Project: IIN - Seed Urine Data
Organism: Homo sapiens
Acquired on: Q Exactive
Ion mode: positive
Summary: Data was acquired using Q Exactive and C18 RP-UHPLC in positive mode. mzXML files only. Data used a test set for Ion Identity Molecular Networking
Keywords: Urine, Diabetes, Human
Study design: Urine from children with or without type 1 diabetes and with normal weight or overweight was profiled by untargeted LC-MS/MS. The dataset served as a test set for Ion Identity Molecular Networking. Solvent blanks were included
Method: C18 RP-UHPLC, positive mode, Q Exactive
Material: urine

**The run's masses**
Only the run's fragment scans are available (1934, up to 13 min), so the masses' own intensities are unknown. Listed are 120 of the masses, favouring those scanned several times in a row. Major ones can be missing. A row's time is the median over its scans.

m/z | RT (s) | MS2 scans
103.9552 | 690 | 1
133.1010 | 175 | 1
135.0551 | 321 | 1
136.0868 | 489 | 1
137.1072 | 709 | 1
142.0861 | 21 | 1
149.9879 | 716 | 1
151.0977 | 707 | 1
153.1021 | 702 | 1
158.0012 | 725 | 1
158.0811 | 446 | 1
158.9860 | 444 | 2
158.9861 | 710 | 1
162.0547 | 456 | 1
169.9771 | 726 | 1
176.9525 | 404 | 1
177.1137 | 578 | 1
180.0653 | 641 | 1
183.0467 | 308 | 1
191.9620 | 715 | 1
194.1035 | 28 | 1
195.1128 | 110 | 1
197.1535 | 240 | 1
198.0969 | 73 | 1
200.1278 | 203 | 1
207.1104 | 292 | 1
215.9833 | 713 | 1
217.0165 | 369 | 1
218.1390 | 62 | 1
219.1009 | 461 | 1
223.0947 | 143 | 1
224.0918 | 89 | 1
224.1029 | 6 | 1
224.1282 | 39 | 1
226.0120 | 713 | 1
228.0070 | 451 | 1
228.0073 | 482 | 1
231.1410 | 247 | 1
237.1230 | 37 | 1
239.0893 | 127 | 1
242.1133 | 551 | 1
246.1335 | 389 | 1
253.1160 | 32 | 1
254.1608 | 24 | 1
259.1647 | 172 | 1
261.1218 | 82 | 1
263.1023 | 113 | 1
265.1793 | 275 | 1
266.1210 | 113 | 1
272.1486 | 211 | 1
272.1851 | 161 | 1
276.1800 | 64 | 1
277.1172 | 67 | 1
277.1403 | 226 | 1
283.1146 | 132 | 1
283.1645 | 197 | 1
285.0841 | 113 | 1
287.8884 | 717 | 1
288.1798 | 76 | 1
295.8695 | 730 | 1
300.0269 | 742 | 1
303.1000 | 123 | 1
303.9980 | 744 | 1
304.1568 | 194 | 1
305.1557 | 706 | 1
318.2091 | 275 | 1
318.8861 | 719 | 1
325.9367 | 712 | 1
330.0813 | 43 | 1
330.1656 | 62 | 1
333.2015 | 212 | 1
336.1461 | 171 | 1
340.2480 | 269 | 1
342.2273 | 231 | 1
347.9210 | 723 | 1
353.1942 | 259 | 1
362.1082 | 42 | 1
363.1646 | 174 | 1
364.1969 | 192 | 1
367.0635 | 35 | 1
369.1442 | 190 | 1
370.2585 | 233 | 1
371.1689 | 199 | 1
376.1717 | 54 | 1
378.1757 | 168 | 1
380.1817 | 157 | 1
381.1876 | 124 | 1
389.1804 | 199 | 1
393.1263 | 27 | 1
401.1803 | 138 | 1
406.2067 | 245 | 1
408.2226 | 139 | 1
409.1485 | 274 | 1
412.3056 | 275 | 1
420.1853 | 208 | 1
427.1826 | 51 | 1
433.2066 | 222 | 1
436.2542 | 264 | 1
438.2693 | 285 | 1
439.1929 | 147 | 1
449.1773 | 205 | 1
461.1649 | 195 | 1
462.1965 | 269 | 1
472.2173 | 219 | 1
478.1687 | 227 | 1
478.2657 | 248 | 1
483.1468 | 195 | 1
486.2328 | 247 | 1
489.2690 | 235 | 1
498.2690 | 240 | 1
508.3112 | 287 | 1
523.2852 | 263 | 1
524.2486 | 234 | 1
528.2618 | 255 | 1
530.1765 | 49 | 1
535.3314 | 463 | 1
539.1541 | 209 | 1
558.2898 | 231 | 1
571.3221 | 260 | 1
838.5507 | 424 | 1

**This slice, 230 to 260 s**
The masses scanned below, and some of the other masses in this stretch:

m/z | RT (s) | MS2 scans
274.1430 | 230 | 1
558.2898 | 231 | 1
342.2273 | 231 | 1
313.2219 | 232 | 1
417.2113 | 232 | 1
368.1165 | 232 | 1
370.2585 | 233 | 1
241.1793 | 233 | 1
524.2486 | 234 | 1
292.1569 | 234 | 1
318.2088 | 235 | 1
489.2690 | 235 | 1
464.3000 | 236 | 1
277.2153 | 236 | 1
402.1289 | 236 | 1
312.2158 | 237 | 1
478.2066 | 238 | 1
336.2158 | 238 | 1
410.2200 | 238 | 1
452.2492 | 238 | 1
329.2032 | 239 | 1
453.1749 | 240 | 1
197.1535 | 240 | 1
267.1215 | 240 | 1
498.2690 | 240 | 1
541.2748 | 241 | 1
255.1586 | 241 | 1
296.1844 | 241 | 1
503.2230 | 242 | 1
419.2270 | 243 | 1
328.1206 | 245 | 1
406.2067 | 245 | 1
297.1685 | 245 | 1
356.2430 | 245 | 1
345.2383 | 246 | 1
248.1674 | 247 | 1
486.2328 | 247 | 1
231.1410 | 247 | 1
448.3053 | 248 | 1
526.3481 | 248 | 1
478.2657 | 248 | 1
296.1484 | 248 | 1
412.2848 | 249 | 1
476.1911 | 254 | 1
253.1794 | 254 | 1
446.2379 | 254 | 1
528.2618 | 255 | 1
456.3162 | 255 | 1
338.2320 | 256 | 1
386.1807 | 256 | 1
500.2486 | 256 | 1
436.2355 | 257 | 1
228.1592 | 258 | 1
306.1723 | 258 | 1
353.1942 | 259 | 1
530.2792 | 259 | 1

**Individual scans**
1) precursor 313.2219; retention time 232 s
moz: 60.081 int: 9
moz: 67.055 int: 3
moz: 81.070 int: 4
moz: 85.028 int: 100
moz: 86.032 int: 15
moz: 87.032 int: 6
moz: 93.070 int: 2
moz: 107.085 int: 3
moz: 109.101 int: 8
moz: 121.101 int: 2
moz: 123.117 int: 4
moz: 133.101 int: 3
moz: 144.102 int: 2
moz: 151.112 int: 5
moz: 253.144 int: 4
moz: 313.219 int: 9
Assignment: By mass alone: 109.101 C8H13+, 85.028 C4H5O2+, 60.081 C3H10N+. Commonly read as 85.028 (the acylcarnitine marker), though other structures fit.

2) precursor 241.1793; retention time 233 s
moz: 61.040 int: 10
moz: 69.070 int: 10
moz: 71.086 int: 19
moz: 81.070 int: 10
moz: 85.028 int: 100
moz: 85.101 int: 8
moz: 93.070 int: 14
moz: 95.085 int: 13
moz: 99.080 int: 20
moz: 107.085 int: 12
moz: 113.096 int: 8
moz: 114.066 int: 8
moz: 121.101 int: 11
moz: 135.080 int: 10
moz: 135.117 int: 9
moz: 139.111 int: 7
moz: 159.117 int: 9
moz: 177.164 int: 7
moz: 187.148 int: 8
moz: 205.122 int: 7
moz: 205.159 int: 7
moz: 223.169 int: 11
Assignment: Ion formula C14H25O3+; adduct and structure open.
Peaks: 69.070: C5H9+ | 71.086: C5H11+ | 81.070: C6H9+ | 85.028: C4H5O2+ | 85.101: C6H13+ | 93.070: C7H9+ | 95.085: C7H11+ | 99.080: C6H11O+ | 107.085: C8H11+ | 113.096: C7H13O+ | 121.101: C9H13+ | 135.117: C10H15+ | 139.111: C9H15O+ | 159.117: C12H15+ | 177.164: C13H21+ loss of CH2O2 + H2O | 187.148: C14H19+ loss of 3 H2O | 205.159: C14H21O+ loss of 2 H2O | 223.169: C14H23O2+ loss of H2O

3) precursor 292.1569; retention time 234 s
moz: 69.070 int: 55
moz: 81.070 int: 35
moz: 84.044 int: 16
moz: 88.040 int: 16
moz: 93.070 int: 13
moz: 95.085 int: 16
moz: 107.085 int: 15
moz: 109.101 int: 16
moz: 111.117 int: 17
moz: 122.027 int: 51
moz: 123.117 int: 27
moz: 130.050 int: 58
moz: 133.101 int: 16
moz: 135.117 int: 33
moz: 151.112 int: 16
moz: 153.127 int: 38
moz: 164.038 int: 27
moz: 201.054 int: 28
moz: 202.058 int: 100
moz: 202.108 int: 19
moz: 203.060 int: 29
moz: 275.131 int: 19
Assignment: Ion formula probably C13H26NO4S+.
Peaks: 69.070: C5H9+ | 81.070: C6H9+ | 84.044: C4H6NO+ | 88.040: C3H6NO2+ | 93.070: C7H9+ | 95.085: C7H11+ | 107.085: C8H11+ | 109.101: C8H13+ | 111.117: C8H15+ | 122.027: C3H8NO2S+ | 123.117: C9H15+ | 130.050: C5H8NO3+ | 133.101: C10H13+ | 135.117: C10H15+ | 151.112: C10H15O+ | 153.127: C10H17O+ | 164.038: C5H10NO3S+ | 202.108: C9H16NO4+ loss of C4H10S | 275.131: C13H23O4S+ loss of NH3

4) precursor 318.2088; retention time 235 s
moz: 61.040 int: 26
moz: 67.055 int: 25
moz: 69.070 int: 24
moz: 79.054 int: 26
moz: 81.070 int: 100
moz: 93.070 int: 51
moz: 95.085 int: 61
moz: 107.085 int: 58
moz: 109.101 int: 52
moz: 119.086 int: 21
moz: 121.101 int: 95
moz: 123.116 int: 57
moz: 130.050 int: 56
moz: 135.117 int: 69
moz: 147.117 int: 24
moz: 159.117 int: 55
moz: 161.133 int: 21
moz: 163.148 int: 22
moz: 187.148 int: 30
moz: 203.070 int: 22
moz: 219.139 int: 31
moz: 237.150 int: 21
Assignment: Ion formula probably C16H32NO3S+. A better scan would help confirm this.
Peaks: 67.055: C5H7+ | 69.070: C5H9+ | 79.054: C6H7+ | 81.070: C6H9+ | 93.070: C7H9+ | 95.085: C7H11+ | 107.085: C8H11+ | 109.101: C8H13+ | 119.086: C9H11+ | 121.101: C9H13+ | 123.116: C9H15+ | 135.117: C10H15+ | 147.117: C11H15+ | 159.117: C12H15+ | 161.133: C12H17+ | 163.148: C12H19+ | 187.148: C14H19+

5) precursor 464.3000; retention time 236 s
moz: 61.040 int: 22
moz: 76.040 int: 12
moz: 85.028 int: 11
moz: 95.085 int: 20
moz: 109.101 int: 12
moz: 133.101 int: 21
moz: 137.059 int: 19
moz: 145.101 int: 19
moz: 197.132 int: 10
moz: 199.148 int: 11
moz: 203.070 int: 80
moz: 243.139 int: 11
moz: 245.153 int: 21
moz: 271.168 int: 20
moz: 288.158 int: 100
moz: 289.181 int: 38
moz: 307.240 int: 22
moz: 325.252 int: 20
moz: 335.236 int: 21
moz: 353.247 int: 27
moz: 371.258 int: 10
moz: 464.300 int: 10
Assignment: C26H42NO6+; most likely C26H41NO6 as [M+H]+. No structure assigned. Class: Steroids and steroid derivatives.
Peaks: 76.040: C2H6NO2+ | 85.028: C4H5O2+ | 95.085: C7H11+ | 109.101: C8H13+ | 133.101: C10H13+ | 137.059: C8H9O2+ | 145.101: C11H13+ | 197.132: C15H17+ | 199.148: C15H19+ | 203.070: C12H11O3+ | 243.139: C16H19O2+ | 245.153: C16H21O2+ | 289.181: C18H25O3+ | 325.252: C23H33O+ | 335.236: C24H31O+ | 353.247: C24H33O2+ | 371.258: C24H35O3+ loss of C2H7NO3 | 464.300: precursor
Structure candidates for C26H41NO6 [M+H]+, most likely first: CC(CCC(=O)NCC(=O)O)C1CCC2C3C(O)CC4CC(O)CCC4(C)C3CC(=O)C12C (in silico): 15% | other: 85%

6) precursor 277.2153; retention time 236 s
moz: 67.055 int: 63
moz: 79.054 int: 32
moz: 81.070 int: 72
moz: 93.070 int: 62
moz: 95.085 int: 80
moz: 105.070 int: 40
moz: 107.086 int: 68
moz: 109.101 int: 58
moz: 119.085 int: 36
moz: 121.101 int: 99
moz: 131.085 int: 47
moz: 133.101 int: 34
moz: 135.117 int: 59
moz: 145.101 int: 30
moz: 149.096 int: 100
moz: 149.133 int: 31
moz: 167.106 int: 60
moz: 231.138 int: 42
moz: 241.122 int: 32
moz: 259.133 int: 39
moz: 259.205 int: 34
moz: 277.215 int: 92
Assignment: Ion formula C18H29O2+; adduct and structure open. A better scan would help confirm this.
Peaks: 67.055: C5H7+ | 79.054: C6H7+ | 81.070: C6H9+ | 93.070: C7H9+ | 95.085: C7H11+ | 105.070: C8H9+ | 107.086: C8H11+ | 109.101: C8H13+ | 119.085: C9H11+ | 121.101: C9H13+ | 131.085: C10H11+ | 133.101: C10H13+ | 135.117: C10H15+ | 145.101: C11H13+ | 149.096: C10H13O+ | 149.133: C11H17+ | 167.106: C10H15O2+ | 259.205: C18H27O+ loss of H2O | 277.215: precursor

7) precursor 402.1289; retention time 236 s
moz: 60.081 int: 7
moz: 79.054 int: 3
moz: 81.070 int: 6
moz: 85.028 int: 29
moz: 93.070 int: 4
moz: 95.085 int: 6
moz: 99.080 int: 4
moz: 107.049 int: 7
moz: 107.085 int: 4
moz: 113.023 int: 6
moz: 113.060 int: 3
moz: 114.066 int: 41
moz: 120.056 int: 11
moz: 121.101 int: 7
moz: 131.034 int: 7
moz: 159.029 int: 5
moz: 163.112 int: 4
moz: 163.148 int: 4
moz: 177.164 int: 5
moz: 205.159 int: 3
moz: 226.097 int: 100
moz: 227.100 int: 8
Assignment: Ion formula probably C19H20N3O7+.
Peaks: 60.081: C3H10N+ | 81.070: C6H9+ | 85.028: C4H5O2+ | 93.070: C7H9+ | 95.085: C7H11+ | 107.049: C7H7O+ | 107.085: C8H11+ | 113.023: C5H5O3+ | 114.066: C4H8N3O+ | 120.056: C6H6N3+ | 121.101: C9H13+ | 131.034: C5H7O4+ | 159.029: C6H7O5+ | 163.112: C11H15O+ | 226.097: C13H12N3O+

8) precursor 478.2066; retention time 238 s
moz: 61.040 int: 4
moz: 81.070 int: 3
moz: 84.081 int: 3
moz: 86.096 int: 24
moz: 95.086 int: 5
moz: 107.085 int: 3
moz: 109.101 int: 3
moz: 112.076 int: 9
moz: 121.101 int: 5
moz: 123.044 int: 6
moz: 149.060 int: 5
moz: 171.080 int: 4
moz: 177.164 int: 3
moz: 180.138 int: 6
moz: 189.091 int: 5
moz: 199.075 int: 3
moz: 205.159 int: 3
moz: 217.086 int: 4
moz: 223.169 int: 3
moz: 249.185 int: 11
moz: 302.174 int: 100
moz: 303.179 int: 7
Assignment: C24H32NO9+; most likely C24H31NO9 as [M+H]+. No structure assigned.
Peaks: 86.096: C5H12N+ | 95.086: C7H11+ | 112.076: C6H10NO+ | 121.101: C9H13+ | 123.044: C7H7O2+ | 149.060: C9H9O2+ | 171.080: C12H11O+ | 180.138: C11H18NO+ | 189.091: C12H13O2+ | 217.086: C13H13O3+ | 249.185: C16H25O2+ | 302.174: C18H24NO3+

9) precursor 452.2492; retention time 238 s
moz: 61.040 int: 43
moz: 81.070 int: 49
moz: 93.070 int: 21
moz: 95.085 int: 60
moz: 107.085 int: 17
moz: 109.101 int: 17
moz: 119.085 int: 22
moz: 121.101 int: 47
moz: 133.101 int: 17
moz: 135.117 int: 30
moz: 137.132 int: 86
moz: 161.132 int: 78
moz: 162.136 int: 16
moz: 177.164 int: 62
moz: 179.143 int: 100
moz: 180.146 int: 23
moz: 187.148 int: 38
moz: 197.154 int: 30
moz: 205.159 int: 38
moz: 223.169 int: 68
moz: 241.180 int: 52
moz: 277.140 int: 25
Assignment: C20H38NO10+; most likely C20H34O10 as [M+NH4]+. No structure assigned. A better scan would help confirm this.
Peaks: 81.070: C6H9+ | 93.070: C7H9+ | 95.085: C7H11+ | 107.085: C8H11+ | 109.101: C8H13+ | 119.085: C9H11+ | 121.101: C9H13+ | 133.101: C10H13+ | 135.117: C10H15+ | 137.132: C10H17+ | 161.132: C12H17+ | 177.164: C13H21+ | 179.143: C12H19O+ | 187.148: C14H19+ | 197.154: C12H21O2+ | 205.159: C14H21O+ | 223.169: C14H23O2+ | 241.180: C14H25O3+

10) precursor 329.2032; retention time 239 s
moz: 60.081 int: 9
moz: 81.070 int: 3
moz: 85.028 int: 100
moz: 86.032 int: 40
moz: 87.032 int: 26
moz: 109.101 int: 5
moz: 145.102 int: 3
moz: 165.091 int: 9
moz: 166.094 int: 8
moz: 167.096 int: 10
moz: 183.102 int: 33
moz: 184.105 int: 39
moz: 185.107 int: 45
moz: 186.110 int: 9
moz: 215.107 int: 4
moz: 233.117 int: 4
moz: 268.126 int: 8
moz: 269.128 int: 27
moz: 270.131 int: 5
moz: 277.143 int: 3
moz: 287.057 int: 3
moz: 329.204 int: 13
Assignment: By mass alone: 85.028 C4H5O2+, 60.081 C3H10N+. Commonly read as 85.028 (the acylcarnitine marker), though other structures fit.

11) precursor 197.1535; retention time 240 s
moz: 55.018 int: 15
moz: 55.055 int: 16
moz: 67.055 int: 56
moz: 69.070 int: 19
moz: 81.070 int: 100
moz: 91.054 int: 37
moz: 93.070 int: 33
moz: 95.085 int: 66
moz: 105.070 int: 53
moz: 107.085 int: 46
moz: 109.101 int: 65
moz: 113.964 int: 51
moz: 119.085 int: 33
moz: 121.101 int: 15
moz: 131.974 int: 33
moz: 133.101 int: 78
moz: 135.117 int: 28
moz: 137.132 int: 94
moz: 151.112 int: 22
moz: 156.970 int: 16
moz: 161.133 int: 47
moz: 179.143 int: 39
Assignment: Neutral losses: H2O to 179.143, 2 H2O to 161.133, C2H6O to 151.112, C2H4O2 to 137.132. By mass alone: 151.112 C10H15O+, 137.132 C10H17+, 135.117 C10H15+, 121.101 C9H13+, 109.101 C8H13+, 107.085 C8H11+, 95.085 C7H11+, 93.070 C7H9+, 81.070 C6H9+, 69.070 C5H9+, 67.055 C5H7+, 55.055 C4H7+, 55.018 C3H3O+.

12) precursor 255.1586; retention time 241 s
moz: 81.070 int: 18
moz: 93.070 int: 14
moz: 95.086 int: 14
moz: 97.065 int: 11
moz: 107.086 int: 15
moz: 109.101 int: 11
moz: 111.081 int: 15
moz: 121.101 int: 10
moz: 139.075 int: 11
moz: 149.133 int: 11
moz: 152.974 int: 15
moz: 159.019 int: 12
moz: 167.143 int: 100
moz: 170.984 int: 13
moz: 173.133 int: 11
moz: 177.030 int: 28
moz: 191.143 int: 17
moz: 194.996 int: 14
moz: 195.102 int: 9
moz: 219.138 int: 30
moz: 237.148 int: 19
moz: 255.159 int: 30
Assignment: C14H23O4+; most likely C14H22O4 as [M+H]+. No structure assigned.
Peaks: 81.070: C6H9+ | 93.070: C7H9+ | 95.086: C7H11+ | 97.065: C6H9O+ | 107.086: C8H11+ | 109.101: C8H13+ | 111.081: C7H11O+ | 121.101: C9H13+ | 139.075: C8H11O2+ | 149.133: C11H17+ | 167.143: C11H19O+ loss of C3H4O3 | 173.133: C13H17+ | 191.143: C13H19O+ loss of CH2O2 + H2O | 195.102: C11H15O3+ loss of C3H8O | 219.138: C14H19O2+ loss of 2 H2O | 237.148: C14H21O3+ loss of H2O | 255.159: precursor

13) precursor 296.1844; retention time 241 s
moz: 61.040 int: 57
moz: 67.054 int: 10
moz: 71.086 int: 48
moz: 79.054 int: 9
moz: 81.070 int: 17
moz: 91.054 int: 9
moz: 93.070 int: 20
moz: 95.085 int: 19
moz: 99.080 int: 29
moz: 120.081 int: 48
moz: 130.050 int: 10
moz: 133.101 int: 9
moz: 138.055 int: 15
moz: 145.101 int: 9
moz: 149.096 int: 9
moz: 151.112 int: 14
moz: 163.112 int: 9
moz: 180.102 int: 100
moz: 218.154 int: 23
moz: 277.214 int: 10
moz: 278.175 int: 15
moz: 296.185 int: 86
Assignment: Neutral losses: H2O to 278.175. By mass alone: 163.112 C11H15O+, 151.112 C10H15O+, 145.101 C11H13+, 138.055 C7H8NO2+, 133.101 C10H13+, 130.050 C5H8NO3+, 120.081 C8H10N+, 99.080 C6H11O+, 95.085 C7H11+, 93.070 C7H9+, 91.054 C7H7+, 81.070 C6H9+, 79.054 C6H7+, 71.086 C5H11+, 67.054 C5H7+. Commonly read as 120.081 (phenylalanine immonium), though other structures fit.

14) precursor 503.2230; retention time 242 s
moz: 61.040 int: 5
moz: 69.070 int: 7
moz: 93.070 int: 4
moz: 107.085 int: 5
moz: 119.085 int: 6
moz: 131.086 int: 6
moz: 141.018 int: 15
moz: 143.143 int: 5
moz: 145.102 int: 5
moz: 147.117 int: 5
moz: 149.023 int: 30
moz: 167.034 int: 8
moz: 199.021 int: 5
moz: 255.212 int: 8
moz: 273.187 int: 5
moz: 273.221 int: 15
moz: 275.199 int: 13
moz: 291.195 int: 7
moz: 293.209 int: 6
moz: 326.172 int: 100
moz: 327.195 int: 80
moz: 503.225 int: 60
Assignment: C25H36NaO9+; most likely C25H36O9 as [M+Na]+. No structure assigned. A better scan would help confirm this.
Peaks: 69.070: C5H9+ | 107.085: C8H11+ | 119.085: C9H11+ | 131.086: C10H11+ | 141.018: C6H5O4+ | 143.143: C9H19O+ | 145.102: C11H13+ | 147.117: C11H15+ | 149.023: C8H5O3+ | 167.034: C8H7O4+ | 199.021: C6H8NaO6+ | 273.221: C19H29O+ | 275.199: C18H27O2+ | 291.195: C18H27O3+ | 293.209: C16H30NaO3+ | 326.172: C17H26O6+• | 327.195: C21H27O3+ | 503.225: precursor

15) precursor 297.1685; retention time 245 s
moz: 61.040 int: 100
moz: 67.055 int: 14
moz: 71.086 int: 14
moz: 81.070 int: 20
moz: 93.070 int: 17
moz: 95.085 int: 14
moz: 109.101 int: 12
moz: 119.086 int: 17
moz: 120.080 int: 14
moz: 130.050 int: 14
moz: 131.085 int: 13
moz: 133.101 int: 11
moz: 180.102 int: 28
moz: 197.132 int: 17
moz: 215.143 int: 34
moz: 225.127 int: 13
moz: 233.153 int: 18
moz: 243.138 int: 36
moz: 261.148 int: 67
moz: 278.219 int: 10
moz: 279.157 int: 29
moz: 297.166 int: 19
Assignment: Neutral losses: 2 H2O to 261.148, 3 H2O to 243.138, CH2O2 + H2O to 233.153. By mass alone: 133.101 C10H13+, 131.085 C10H11+, 120.080 C8H10N+, 119.086 C9H11+, 109.101 C8H13+, 95.085 C7H11+, 93.070 C7H9+, 81.070 C6H9+, 71.086 C5H11+, 67.055 C5H7+.

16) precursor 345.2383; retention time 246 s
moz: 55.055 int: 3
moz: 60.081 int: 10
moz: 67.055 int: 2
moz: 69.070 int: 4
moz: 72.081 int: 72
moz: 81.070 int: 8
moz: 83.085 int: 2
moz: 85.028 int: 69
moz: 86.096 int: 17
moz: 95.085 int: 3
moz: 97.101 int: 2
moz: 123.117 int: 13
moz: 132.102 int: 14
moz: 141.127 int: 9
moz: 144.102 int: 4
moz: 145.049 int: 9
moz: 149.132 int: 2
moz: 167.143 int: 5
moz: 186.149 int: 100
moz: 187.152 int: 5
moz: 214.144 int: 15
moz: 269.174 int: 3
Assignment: Tentative formulas, best first: C17H33N2O5+, score 0.70. If right, neutral C17H32N2O5, [M+H]+. If C17H33N2O5+: fragments: 214.144 C11H20NO3+, 186.149 C10H20NO2+, 167.143 C11H19O+, 145.049 C6H9O4+, 141.127 C9H17O+, 132.102 C6H14NO2+, 123.117 C9H15+, 86.096 C5H12N+, 85.028 C4H5O2+, 81.070 C6H9+, 72.081 C4H10N+, 60.081 C3H10N+.

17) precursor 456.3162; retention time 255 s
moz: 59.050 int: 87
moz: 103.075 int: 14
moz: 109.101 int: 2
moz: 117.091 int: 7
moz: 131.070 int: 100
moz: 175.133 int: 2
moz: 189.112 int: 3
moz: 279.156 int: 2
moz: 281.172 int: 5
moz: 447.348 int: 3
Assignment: C21H46NO9+; most likely C21H42O9 as [M+NH4]+. No structure assigned. Class: Organooxygen compounds.
Peaks: 59.050: C3H7O+ | 103.075: C5H11O2+ | 117.091: C6H13O2+ | 131.070: C6H11O3+
Structure candidates for C21H42O9 [M+NH4]+, most likely first: CC(O)COC(C)COC(C)COC(C)COC(C)COC(C)COC(C)C(=O)O (in silico): 15% | CC(O)COC(C)COC(C)COC(C)COC(C)COC(C)COCCC(=O)O: 5% | other: 80%

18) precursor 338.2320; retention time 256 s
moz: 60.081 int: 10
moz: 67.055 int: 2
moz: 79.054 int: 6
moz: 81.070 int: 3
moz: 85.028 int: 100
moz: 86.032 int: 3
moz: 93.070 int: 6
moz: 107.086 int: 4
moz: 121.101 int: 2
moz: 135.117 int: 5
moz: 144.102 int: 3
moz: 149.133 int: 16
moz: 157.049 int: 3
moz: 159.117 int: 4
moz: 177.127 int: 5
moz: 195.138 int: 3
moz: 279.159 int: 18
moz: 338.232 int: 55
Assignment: Fragments are those of a acylcarnitine. Mass fits CAR 12:3, C19H31NO4, as [M+H]+. Double-bond position and branching are not determined.
Peaks: 60.081: C3H10N+ | 79.054: C6H7+ | 85.028: C4H5O2+ | 93.070: C7H9+ | 107.086: C8H11+ | 135.117: C10H15+ | 149.133: C11H17+ | 177.127: C12H17O+ | 279.159: C16H23O4+ loss of C3H9N | 338.232: precursor

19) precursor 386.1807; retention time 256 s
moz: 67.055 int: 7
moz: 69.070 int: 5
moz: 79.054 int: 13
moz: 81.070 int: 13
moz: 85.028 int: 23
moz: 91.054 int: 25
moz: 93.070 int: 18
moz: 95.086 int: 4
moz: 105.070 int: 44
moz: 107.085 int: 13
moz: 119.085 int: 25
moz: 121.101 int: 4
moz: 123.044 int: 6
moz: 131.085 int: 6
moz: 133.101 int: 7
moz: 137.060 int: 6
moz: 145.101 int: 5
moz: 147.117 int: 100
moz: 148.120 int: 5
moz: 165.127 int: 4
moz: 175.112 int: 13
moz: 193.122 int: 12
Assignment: C18H28NO8+; most likely C18H24O8 as [M+NH4]+. No structure assigned. Class: Organooxygen compounds.
Peaks: 67.055: C5H7+ | 69.070: C5H9+ | 79.054: C6H7+ | 81.070: C6H9+ | 85.028: C4H5O2+ | 91.054: C7H7+ | 93.070: C7H9+ | 95.086: C7H11+ | 105.070: C8H9+ | 107.085: C8H11+ | 119.085: C9H11+ | 121.101: C9H13+ | 123.044: C7H7O2+ | 131.085: C10H11+ | 133.101: C10H13+ | 137.060: C8H9O2+ | 145.101: C11H13+ | 147.117: C11H15+ | 175.112: C12H15O+ | 193.122: C12H17O2+

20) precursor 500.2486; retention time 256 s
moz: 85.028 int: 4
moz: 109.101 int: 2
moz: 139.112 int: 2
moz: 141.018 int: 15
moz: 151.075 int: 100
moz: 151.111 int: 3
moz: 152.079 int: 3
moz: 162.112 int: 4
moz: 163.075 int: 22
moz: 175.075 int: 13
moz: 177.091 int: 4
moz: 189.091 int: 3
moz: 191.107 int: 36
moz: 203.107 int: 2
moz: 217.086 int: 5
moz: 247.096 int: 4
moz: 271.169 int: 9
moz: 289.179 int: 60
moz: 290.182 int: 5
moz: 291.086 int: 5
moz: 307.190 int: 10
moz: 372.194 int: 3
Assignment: C24H38NO10+; most likely C24H34O10 as [M+NH4]+. No structure assigned.
Peaks: 141.018: C6H5O4+ | 151.075: C9H11O2+ | 163.075: C10H11O2+ | 175.075: C11H11O2+ | 177.091: C11H13O2+ | 191.107: C12H15O2+ | 217.086: C13H13O3+ | 271.169: C18H23O2+ | 289.179: C18H25O3+ | 307.190: C18H27O4+

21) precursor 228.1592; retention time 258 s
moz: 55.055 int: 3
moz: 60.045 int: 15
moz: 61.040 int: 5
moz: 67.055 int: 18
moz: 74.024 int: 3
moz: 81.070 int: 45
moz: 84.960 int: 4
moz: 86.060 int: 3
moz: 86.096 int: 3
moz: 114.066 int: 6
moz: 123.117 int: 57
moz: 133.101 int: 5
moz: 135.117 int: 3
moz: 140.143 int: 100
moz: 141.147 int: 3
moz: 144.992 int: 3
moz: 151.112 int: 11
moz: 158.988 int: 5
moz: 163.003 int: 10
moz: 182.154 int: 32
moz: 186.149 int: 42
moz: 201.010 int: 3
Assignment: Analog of 1-acetamido-4-methylcyclohexane-1-carboxylic acid (CC(=O)NC1(C(=O)O)CCC(C)CC1); mass difference +28.0313, +C2H4. That gives C12H21NO3 ([M+H]+). Treat the relationship as a lead only.
Peaks: 55.055: C4H7+ | 60.045: C2H6NO+ | 67.055: C5H7+ | 81.070: C6H9+ | 123.117: C9H15+ | 140.143: C9H18N+ loss of C3H4O3 | 182.154: C11H20NO+ loss of CH2O2 | 186.149: C10H20NO2+ loss of C2H2O

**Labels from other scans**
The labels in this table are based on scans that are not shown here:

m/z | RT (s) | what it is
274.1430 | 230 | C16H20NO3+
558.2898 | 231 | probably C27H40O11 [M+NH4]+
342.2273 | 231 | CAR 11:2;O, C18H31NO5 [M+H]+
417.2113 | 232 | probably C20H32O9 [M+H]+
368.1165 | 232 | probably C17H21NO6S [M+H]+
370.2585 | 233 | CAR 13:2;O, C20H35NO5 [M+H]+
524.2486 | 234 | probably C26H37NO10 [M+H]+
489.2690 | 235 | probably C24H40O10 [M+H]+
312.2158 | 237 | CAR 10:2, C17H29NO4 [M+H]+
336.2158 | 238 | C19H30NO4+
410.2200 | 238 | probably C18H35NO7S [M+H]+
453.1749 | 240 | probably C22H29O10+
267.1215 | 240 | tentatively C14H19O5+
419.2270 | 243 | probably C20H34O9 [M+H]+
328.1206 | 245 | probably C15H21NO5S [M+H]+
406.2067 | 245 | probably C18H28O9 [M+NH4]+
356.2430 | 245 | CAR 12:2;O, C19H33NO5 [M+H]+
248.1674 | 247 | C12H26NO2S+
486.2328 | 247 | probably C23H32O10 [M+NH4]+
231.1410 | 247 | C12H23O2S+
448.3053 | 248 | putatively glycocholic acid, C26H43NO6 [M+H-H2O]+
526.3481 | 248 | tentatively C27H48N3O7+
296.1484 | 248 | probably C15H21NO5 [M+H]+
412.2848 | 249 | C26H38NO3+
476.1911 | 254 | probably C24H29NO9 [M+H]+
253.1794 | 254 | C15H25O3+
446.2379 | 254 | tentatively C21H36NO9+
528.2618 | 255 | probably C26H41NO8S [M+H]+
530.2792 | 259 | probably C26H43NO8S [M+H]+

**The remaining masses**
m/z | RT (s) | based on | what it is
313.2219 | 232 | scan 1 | not assigned
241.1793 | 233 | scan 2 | C14H25O3+
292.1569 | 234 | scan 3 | tentatively C13H26NO4S+
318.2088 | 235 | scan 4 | tentatively C16H32NO3S+
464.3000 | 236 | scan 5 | probably C26H41NO6 [M+H]+
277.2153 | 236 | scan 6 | probably C18H29O2+
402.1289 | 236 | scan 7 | tentatively C19H20N3O7+
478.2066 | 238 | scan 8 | probably C24H31NO9 [M+H]+
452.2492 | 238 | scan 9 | probably C20H34O10 [M+NH4]+
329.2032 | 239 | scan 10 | not assigned
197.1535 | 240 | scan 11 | not assigned
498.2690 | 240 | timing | probably [M+NH4]+ of the molecule that gives 503.2230 (C25H36O9)
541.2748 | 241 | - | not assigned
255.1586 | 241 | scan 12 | probably C14H22O4 [M+H]+
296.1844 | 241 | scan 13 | not assigned
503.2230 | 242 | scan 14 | probably C25H36O9 [M+Na]+
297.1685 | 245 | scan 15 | not assigned
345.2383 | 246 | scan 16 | not assigned
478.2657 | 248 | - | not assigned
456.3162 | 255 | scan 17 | probably C21H42O9 [M+NH4]+
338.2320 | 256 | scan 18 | CAR 12:3, C19H31NO4 [M+H]+
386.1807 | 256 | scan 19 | probably C18H24O8 [M+NH4]+
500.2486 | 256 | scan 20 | probably C24H34O10 [M+NH4]+
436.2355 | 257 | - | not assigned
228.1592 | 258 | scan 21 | probably C12H21NO3 [M+H]+
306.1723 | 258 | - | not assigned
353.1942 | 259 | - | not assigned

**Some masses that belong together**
- At 242 s, 2 masses probably come from one molecule, C25H36O9: 503.2230 [M+Na]+ and 498.2690 [M+NH4]+.